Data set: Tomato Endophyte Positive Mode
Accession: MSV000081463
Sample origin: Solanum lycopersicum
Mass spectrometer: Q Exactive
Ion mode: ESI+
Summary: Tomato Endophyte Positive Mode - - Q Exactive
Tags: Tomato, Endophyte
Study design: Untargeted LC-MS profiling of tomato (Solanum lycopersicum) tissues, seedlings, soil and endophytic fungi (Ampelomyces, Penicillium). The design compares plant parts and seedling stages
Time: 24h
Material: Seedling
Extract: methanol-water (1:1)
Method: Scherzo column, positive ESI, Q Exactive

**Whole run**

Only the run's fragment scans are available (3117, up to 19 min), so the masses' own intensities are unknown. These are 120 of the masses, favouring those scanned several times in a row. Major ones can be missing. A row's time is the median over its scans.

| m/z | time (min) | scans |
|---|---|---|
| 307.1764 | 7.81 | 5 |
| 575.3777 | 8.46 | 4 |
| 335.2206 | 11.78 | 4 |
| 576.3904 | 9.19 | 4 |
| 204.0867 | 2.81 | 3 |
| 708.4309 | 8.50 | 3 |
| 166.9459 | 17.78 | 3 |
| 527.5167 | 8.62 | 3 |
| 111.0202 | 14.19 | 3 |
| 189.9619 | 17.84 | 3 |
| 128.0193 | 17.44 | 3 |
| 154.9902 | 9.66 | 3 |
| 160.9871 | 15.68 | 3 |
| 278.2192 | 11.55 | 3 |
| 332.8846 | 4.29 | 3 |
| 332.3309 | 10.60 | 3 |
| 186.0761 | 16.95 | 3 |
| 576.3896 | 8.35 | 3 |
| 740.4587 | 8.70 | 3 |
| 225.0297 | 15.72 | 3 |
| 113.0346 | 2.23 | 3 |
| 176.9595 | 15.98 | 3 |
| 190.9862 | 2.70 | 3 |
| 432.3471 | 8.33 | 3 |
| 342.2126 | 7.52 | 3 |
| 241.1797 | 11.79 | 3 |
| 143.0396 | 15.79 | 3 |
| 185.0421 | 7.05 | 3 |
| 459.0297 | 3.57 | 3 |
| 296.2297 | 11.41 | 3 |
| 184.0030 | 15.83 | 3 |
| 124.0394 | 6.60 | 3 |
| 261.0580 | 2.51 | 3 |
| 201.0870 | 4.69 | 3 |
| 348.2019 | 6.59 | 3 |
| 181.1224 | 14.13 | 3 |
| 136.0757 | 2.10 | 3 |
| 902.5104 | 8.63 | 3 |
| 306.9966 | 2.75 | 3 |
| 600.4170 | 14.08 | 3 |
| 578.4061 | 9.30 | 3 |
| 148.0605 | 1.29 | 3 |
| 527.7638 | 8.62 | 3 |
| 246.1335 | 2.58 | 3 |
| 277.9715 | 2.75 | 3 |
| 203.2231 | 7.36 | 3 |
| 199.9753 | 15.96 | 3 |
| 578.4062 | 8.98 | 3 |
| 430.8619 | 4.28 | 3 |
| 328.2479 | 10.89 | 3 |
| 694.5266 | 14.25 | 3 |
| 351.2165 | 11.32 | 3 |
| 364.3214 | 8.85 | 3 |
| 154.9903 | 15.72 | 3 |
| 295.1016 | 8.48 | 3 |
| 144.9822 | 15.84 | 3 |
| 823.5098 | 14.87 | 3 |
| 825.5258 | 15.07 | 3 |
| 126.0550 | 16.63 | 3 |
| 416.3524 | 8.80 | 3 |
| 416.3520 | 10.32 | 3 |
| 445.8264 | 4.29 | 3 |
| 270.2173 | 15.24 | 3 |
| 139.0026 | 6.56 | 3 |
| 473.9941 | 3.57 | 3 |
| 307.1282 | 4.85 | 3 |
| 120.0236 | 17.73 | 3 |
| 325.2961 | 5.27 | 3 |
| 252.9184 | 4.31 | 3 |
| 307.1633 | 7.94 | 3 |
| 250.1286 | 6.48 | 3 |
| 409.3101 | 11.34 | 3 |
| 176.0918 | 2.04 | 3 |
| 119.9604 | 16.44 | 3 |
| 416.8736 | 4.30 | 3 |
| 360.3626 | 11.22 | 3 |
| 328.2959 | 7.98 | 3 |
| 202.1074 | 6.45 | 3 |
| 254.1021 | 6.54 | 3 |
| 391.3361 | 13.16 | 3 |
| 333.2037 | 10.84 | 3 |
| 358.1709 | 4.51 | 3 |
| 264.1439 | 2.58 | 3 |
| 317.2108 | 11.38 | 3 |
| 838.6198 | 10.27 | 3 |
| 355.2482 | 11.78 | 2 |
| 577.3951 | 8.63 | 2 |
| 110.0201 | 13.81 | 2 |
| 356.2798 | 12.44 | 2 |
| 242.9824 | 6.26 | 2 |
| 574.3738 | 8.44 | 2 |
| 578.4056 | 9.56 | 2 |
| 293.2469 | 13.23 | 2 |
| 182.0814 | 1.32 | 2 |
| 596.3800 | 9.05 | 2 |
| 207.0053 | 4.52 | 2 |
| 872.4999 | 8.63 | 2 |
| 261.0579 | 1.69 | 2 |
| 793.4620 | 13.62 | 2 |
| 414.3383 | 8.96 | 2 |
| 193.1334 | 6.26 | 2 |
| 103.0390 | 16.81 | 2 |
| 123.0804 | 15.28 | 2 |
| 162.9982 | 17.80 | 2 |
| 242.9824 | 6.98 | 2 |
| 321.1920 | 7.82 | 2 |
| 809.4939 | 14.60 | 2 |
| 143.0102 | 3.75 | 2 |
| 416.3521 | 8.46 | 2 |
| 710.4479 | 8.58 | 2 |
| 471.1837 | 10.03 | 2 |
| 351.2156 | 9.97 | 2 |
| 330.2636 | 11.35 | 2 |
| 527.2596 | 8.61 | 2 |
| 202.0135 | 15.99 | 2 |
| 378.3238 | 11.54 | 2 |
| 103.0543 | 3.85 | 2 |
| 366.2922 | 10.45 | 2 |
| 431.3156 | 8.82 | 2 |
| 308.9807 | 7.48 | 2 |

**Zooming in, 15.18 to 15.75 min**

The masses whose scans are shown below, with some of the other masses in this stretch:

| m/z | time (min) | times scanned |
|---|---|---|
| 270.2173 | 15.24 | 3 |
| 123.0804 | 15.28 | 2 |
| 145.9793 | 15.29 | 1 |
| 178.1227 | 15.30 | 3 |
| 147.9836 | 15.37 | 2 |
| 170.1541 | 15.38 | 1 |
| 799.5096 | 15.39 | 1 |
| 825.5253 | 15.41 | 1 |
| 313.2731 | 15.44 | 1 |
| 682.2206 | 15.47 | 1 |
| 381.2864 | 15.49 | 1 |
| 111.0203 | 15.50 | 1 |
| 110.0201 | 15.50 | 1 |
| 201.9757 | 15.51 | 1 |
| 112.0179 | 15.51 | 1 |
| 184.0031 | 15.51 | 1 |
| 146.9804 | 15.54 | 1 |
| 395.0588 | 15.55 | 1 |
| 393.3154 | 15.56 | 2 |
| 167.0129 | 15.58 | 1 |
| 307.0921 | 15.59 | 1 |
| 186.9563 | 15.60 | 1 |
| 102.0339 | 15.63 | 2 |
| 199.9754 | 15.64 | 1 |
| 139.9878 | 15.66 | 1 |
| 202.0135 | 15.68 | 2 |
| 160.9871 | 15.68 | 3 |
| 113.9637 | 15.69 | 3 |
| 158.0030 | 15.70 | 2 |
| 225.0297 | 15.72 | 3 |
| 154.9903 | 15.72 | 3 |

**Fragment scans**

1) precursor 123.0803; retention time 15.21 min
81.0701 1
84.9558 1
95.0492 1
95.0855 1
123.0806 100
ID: C8H11O+; most likely C8H10O as [M+H]+. No structure assigned. Estimated probability 0.82.
Candidates for C8H10O [M+H]+, with the chance of each:
- 5-ethenylcyclopentene-1-carbaldehyde, C=CC1CCC=C1C=O: 12%
- 5-methylbicyclo[2.2.1]hept-5-en-2-one, CC1=CC2CC1CC2=O: 6%
- 2-propan-2-ylcyclopenta-2,4-dien-1-one, CC(C)C1=CC=CC1=O: 5%
- other: 77%
Peaks:
- 123.0806 = C8H11O+ precursor
- 95.0855 = C7H11+ loss of CO
- 95.0492 = C6H7O+ loss of C2H4
- 81.0701 = C6H9+ loss of C2H2O

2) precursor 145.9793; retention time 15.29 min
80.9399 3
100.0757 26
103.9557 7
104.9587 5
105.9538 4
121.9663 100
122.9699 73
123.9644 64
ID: Likely inorganic or metal-containing ion. Estimated probability 0.80.

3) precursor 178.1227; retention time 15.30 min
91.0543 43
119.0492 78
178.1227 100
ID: The ion is C11H16NO+. Estimated probability 1.00.
Candidates for C11H16NO [M]+, with the chance of each:
- trimethyl(phenacyl)azanium, C[N+](C)(C)CC(=O)c1ccccc1: 28%
- (2-formylphenyl)methyl-trimethylazanium, C[N+](C)(C)Cc1ccccc1C=O: 18%
- [(E)-2-(4-hydroxyphenyl)ethenyl]-trimethylazanium, C[N+](C)(C)C=Cc1ccc(O)cc1: 13%
- trimethyl-(4-methylbenzoyl)azanium, Cc1ccc(C(=O)[N+](C)(C)C)cc1: 5%
- other: 36%
Peaks:
- 178.1227 = C11H16NO+ precursor
- 119.0492 = C8H7O+ loss of C3H9N
- 91.0543 = C7H7+ loss of C4H9NO

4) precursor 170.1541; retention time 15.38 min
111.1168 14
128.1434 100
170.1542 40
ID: C10H20NO+; most likely C10H19NO as [M+H]+. No structure assigned. Estimated probability 0.90.
Peaks:
- 170.1542 = C10H20NO+ precursor
- 128.1434 = C8H18N+ loss of C2H2O
- 111.1168 = C8H15+ loss of C2H5NO

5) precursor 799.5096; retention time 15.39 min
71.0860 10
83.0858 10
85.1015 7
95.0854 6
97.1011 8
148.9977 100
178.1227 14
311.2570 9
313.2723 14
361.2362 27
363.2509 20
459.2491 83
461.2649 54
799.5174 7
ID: Low-mass fragments fit 97.1011 C7H13+, 95.0854 C7H11+, 85.1015 C6H13+, 83.0858 C6H11+, 71.0860 C5H11+.

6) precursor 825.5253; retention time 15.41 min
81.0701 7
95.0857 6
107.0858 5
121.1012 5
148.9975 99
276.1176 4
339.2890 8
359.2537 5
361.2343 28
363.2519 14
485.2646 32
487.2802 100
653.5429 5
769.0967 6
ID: Low-mass fragments fit 121.1012 C9H13+, 95.0857 C7H11+, 81.0701 C6H9+.

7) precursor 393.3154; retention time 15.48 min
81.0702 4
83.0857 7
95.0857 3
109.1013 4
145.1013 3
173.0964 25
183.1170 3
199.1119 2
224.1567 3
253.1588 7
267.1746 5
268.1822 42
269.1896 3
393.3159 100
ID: The ion is C28H41O+. Estimated probability 0.95.
Peaks:
- 393.3159 = C28H41O+ precursor
- 269.1896 = C19H25O+
- 268.1822 = C19H24O+•
- 267.1746 = C19H23O+
- 253.1588 = C18H21O+
- 199.1119 = C14H15O+
- 183.1170 = C14H15+
- 173.0964 = C12H13O+
- 145.1013 = C11H13+
- 109.1013 = C8H13+
- 95.0857 = C7H11+
- 83.0857 = C6H11+
- 81.0702 = C6H9+

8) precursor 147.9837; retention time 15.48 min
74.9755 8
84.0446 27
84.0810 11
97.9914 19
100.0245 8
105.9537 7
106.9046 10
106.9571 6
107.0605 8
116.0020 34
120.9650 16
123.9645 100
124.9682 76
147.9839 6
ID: Likely inorganic or metal-containing ion. A better scan would help confirm this. Estimated probability 0.78.

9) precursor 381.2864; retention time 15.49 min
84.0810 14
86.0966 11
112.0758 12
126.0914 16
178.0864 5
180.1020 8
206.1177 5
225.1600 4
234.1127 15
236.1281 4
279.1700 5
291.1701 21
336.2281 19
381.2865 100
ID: Formula candidates: C20H37N4O3+ 0.09. Precursor loses C2H7N to 336.2281. Low-mass fragments fit 126.0914 C7H12NO+, 112.0758 C6H10NO+, 86.0966 C5H12N+, 84.0810 C5H10N+.

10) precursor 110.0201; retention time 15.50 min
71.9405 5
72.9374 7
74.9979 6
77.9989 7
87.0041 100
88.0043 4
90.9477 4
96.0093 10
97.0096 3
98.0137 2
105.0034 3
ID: Likely inorganic or metal-containing ion. Estimated probability 0.92.

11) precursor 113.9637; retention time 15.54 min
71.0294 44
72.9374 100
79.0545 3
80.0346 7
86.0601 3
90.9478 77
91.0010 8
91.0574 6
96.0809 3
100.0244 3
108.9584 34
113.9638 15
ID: Probably not a sample metabolite as such: iron adduct ion, FeC2H4NO+. Estimated probability 0.97.

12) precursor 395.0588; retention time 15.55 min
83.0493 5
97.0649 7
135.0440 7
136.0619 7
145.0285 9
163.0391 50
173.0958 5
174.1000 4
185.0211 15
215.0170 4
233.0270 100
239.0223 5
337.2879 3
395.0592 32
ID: Tentatively 2-O-caffeoylglucaric acid, O=C(C=Cc1ccc(O)c(O)c1)OC(C(=O)O)C(O)C(O)C(O)C(=O)O or a related isomer (C15H16O11, [M+Na]+). Estimated probability 0.52.
Candidates for C15H16O11 [M+Na]+, with the chance of each:
- 2-O-caffeoylglucaric acid, O=C(C=Cc1ccc(O)c(O)c1)OC(C(=O)O)C(O)C(O)C(O)C(=O)O: 35%
- O=C(C=Cc1ccc(O)c(O)c1)OC(=O)C(O)C(O)C(O)C(O)C(=O)O: 4%
- other: 61%
Peaks:
- 395.0592 = C15H16NaO11+ precursor
- 233.0270 = C6H10NaO8+
- 215.0170 = C6H8NaO7+
- 185.0211 = C9H6NaO3+
- 163.0391 = C9H7O3+
- 145.0285 = C9H5O2+
- 135.0440 = C8H7O2+
- 97.0649 = C6H9O+
- 83.0493 = C5H7O+

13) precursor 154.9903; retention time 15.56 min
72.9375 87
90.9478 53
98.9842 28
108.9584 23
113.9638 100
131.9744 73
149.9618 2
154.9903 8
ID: Likely inorganic or metal-containing ion. Estimated probability 0.80.

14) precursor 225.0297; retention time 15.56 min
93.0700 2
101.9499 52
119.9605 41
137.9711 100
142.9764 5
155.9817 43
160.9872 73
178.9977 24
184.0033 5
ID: Likely inorganic or metal-containing ion. Estimated probability 0.80.

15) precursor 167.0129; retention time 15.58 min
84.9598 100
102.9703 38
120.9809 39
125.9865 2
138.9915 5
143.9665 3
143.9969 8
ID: Likely inorganic or metal-containing ion. Estimated probability 0.80.

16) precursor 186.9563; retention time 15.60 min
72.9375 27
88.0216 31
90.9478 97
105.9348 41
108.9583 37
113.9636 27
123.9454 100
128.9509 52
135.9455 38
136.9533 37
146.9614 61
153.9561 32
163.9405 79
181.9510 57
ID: Likely inorganic or metal-containing ion. Estimated probability 0.80.

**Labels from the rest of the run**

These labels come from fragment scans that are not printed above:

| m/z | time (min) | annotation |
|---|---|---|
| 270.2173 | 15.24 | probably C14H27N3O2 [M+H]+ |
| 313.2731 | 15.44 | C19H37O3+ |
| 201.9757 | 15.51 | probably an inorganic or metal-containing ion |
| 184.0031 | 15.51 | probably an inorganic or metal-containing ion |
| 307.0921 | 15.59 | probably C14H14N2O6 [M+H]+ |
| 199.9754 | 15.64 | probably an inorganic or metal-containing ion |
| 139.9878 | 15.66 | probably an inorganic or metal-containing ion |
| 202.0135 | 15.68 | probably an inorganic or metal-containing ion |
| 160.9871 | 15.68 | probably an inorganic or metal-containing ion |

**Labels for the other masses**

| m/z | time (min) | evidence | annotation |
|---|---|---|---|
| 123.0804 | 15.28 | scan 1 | probably C8H10O [M+H]+ |
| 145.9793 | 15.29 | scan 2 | probably an inorganic or metal-containing ion |
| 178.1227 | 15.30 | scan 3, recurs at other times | C11H16NO+ (perhaps background, or a peak's tail) |
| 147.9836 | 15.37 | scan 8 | probably an inorganic or metal-containing ion |
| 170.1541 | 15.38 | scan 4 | probably C10H19NO [M+H]+ |
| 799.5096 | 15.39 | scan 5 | unknown |
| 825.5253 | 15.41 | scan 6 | unknown |
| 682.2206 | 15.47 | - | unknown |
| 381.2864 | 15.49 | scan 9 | unknown |
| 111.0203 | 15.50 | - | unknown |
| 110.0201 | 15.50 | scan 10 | probably an inorganic or metal-containing ion |
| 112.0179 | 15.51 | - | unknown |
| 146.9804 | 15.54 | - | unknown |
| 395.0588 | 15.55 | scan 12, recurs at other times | tentatively 2-O-caffeoylglucaric acid or an isomer, C15H16O11 [M+Na]+ (perhaps background, or a peak's tail) |
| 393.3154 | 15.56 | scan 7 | C28H41O+ |
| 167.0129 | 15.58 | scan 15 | probably an inorganic or metal-containing ion |
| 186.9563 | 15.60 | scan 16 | probably an inorganic or metal-containing ion |
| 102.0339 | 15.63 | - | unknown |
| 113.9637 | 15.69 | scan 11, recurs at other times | probably an iron adduct ion (perhaps background, or a peak's tail) |
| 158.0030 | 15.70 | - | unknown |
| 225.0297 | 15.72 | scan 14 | probably an inorganic or metal-containing ion |
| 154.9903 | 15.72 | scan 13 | probably an inorganic or metal-containing ion |